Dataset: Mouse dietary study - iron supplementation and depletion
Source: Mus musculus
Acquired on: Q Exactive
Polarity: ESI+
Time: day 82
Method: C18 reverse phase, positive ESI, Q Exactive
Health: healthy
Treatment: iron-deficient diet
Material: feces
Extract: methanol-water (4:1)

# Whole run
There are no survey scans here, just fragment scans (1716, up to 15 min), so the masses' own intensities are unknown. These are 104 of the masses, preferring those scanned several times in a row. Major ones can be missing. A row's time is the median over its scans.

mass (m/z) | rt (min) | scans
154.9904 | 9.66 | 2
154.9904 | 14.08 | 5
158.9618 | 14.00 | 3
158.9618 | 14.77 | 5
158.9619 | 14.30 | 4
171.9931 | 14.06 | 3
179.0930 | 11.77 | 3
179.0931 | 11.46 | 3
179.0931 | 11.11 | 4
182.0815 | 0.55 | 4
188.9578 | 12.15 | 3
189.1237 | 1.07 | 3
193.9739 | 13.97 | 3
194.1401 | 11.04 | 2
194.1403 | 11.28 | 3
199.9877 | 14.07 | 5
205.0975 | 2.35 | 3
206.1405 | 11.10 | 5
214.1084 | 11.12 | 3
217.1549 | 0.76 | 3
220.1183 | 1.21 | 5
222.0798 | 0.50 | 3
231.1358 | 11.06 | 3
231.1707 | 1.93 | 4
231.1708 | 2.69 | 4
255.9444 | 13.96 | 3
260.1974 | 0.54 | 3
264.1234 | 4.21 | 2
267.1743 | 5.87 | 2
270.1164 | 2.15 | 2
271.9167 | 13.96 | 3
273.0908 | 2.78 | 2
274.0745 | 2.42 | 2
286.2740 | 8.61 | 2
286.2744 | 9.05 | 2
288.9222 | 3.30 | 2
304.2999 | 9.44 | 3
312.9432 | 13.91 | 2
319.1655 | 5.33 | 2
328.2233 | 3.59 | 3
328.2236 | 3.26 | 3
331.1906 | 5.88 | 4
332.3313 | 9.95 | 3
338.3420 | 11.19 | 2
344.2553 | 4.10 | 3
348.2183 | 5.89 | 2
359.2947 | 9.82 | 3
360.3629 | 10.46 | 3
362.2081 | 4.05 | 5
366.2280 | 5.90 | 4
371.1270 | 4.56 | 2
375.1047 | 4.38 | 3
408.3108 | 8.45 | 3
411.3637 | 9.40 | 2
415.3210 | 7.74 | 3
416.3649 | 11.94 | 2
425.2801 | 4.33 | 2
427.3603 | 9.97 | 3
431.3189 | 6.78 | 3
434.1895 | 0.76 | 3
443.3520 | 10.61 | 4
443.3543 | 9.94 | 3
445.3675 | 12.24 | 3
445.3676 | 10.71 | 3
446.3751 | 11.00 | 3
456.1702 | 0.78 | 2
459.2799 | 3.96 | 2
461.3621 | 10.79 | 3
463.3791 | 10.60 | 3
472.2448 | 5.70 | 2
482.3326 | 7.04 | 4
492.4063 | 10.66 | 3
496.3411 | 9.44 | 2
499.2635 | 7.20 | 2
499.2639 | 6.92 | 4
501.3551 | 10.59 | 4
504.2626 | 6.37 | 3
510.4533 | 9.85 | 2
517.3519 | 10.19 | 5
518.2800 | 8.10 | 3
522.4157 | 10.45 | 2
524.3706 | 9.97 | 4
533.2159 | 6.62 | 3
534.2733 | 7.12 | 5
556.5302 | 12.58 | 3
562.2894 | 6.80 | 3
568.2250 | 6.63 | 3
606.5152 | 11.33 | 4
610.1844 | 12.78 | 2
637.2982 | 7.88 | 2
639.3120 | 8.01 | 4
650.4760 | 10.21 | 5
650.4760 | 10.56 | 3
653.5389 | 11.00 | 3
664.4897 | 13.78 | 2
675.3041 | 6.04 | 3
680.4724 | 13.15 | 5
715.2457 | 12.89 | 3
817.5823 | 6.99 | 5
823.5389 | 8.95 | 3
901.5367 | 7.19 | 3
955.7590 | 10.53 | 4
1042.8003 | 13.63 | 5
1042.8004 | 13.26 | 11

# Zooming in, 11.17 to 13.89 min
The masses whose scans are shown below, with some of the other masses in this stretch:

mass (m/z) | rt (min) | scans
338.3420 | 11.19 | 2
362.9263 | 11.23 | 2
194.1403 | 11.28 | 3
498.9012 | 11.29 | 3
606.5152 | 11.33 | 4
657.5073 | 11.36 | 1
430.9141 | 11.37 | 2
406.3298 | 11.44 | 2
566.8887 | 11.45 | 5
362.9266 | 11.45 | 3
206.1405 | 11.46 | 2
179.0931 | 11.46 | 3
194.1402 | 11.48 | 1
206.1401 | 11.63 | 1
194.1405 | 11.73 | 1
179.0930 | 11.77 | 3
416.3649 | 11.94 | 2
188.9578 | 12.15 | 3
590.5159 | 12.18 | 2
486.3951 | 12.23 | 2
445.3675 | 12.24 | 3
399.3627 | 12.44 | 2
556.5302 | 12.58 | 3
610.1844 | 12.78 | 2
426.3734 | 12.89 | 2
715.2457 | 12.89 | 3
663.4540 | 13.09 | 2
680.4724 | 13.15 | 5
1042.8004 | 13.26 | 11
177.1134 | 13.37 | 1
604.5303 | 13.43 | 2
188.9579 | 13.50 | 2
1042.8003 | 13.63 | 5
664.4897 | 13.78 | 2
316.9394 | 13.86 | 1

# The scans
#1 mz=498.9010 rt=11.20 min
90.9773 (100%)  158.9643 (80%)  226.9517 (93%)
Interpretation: Likely salt cluster ion.

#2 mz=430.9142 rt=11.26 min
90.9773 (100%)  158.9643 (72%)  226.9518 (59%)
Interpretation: Likely salt cluster ion.

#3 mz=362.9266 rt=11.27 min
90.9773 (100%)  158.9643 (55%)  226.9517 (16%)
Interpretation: Likely salt cluster ion.

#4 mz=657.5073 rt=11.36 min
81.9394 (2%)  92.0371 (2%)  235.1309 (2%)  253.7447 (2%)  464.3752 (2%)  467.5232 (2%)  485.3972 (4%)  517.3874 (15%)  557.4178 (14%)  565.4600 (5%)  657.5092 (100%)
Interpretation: Tentative formulas, best first: C36H69N2O8+, score 0.09.

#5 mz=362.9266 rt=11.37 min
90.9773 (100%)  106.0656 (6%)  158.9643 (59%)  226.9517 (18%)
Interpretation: Likely salt cluster ion.

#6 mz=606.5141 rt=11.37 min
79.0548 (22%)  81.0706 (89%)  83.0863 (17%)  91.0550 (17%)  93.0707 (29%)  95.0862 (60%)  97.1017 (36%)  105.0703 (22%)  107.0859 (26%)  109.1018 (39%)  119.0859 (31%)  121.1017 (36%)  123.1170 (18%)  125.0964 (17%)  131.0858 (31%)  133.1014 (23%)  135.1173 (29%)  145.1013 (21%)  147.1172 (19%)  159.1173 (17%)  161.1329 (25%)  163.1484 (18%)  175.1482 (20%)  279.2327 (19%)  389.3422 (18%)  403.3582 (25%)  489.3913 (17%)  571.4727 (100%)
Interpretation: Small ions: 163.1484 C12H19+, 161.1329 C12H17+, 159.1173 C12H15+, 147.1172 C11H15+, 145.1013 C11H13+, 135.1173 C10H15+, 133.1014 C10H13+, 131.0858 C10H11+, 125.0964 C8H13O+, 123.1170 C9H15+, 121.1017 C9H13+, 119.0859 C9H11+, 109.1018 C8H13+, 107.0859 C8H11+, 105.0703 C8H9+, 97.1017 C7H13+, 95.0862 C7H11+, 93.0707 C7H9+, 91.0550 C7H7+, 83.0863 C6H11+, 81.0706 C6H9+, 79.0548 C6H7+.

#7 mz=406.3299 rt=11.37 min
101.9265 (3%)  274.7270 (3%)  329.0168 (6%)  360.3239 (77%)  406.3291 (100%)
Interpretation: Ion formula probably C23H45NNaO3+.
Assigned peaks:
360.3239 = C22H43NNaO+ loss of CH2O2
406.3291 = precursor
Chance of each structure for C23H45NO3 [M+Na]+:
11-(dodecanoylamino)undecanoic acid, CCCCCCCCCCCC(=O)NCCCCCCCCCCC(=O)O (7%)
Serinolamide A, CCCCCCCCCCCCCC=CCCC(=O)N(C)C(CO)COC (4%)
other (89%)

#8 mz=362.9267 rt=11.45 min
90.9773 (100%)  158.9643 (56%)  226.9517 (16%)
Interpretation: Likely salt cluster ion.

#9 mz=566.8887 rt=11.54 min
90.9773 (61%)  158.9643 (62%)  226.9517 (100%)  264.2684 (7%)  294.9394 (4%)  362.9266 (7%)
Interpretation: Likely salt cluster ion.

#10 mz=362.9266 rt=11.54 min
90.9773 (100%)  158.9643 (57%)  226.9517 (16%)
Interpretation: Likely salt cluster ion.

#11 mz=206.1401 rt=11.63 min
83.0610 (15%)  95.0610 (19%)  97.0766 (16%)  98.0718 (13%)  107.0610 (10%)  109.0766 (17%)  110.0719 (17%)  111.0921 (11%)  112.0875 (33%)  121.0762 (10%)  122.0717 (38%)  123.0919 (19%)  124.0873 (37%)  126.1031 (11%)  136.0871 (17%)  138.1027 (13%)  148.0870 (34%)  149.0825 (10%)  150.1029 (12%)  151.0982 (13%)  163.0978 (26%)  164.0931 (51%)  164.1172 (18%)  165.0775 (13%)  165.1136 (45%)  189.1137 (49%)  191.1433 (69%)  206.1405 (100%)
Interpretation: Ion formula C10H16N5+; adduct and structure open.
Assigned peaks:
83.0610 = C4H7N2+
95.0610 = C5H7N2+
97.0766 = C5H9N2+
98.0718 = C4H8N3+
107.0610 = C6H7N2+ loss of C4H9N3
109.0766 = C6H9N2+ loss of C4H7N3
110.0719 = C5H8N3+ loss of C5H8N2
111.0921 = C6H11N2+ loss of C4H5N3
112.0875 = C5H10N3+ loss of C5H6N2
121.0762 = C7H9N2+ loss of C3H7N3
122.0717 = C6H8N3+ loss of C4H8N2
123.0919 = C7H11N2+ loss of C3H5N3
124.0873 = C6H10N3+ loss of C4H6N2
126.1031 = C6H12N3+ loss of C4H4N2
136.0871 = C7H10N3+ loss of C3H6N2
138.1027 = C7H12N3+ loss of C3H4N2
148.0870 = C8H10N3+ loss of C2H6N2
149.0825 = C7H9N4+ loss of C3H7N
150.1029 = C8H12N3+ loss of C2H4N2
151.0982 = C7H11N4+ loss of C3H5N
163.0978 = C8H11N4+ loss of C2H5N
164.0931 = C7H10N5+ loss of C3H6
165.1136 = C8H13N4+ loss of C2H3N
189.1137 = C10H13N4+ loss of NH3
206.1405 = precursor

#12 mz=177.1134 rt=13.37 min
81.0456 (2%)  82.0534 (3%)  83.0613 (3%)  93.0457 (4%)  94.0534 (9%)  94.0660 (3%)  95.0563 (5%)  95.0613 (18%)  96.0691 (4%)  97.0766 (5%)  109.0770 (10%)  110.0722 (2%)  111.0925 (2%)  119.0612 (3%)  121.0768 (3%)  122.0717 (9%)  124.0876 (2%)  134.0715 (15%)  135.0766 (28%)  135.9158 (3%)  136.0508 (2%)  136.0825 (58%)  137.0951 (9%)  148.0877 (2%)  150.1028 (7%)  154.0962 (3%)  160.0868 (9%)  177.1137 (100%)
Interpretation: C9H13N4+; most likely C9H12N4 as [M+H]+. No structure assigned.
Assigned peaks:
81.0456 = C4H5N2+ loss of C5H8N2
83.0613 = C4H7N2+ loss of C5H6N2
93.0457 = C5H5N2+ loss of C4H8N2
94.0534 = C5H6N2+•
94.0660 = C6H8N+ loss of C3H5N3
95.0613 = C5H7N2+ loss of C4H6N2
97.0766 = C5H9N2+ loss of C4H4N2
109.0770 = C6H9N2+ loss of C3H4N2
110.0722 = C5H8N3+ loss of C4H5N
111.0925 = C6H11N2+ loss of C3H2N2
119.0612 = C7H7N2+ loss of C2H6N2
121.0768 = C7H9N2+ loss of C2H4N2
122.0717 = C6H8N3+ loss of C3H5N
134.0715 = C7H8N3+ loss of C2H5N
137.0951 = C7H11N3+•
150.1028 = C8H12N3+ loss of HCN
160.0868 = C9H10N3+ loss of NH3
177.1137 = precursor

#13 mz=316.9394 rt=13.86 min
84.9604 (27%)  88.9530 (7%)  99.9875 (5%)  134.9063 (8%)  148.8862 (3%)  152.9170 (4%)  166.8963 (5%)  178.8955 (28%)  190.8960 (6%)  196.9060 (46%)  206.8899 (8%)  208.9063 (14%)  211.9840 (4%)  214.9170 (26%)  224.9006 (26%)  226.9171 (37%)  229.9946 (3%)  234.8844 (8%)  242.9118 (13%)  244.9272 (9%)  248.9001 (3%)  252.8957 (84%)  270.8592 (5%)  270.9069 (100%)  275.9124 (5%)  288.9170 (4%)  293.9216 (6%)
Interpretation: Likely inorganic or metal-containing ion.

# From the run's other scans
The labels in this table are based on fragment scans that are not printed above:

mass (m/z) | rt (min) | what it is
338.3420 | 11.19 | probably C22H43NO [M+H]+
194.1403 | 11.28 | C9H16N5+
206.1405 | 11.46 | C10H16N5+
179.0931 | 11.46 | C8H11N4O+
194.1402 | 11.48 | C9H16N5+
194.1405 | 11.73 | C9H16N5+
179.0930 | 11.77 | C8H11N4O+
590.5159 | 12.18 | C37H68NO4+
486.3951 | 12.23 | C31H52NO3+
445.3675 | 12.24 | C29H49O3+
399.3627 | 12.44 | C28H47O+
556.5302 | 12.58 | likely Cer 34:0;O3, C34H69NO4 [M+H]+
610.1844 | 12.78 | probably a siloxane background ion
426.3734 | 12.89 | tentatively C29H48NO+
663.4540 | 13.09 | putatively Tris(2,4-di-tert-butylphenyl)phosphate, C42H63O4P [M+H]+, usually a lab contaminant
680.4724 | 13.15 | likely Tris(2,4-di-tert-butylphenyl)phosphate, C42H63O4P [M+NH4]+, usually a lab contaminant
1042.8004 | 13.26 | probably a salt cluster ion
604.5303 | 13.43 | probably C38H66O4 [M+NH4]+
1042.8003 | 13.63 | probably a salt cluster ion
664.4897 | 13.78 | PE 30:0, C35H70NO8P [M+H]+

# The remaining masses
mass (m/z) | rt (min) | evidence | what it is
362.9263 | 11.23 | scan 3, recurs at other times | probably a salt cluster ion (perhaps background, or a peak's tail)
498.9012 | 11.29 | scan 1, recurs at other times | probably a salt cluster ion (perhaps background, or a peak's tail)
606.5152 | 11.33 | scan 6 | unlabelled
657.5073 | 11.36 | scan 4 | unlabelled
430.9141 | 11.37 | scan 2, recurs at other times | probably a salt cluster ion (perhaps background, or a peak's tail)
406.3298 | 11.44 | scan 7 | tentatively C23H45NNaO3+
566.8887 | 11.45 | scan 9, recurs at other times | probably a salt cluster ion (perhaps background, or a peak's tail)
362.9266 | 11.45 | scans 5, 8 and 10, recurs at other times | probably a salt cluster ion (perhaps background, or a peak's tail)
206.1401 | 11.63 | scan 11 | C10H16N5+
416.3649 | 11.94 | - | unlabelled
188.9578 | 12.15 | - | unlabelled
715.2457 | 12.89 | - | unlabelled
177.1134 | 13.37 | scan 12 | probably C9H12N4 [M+H]+
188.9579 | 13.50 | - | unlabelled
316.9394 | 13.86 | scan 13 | probably an inorganic or metal-containing ion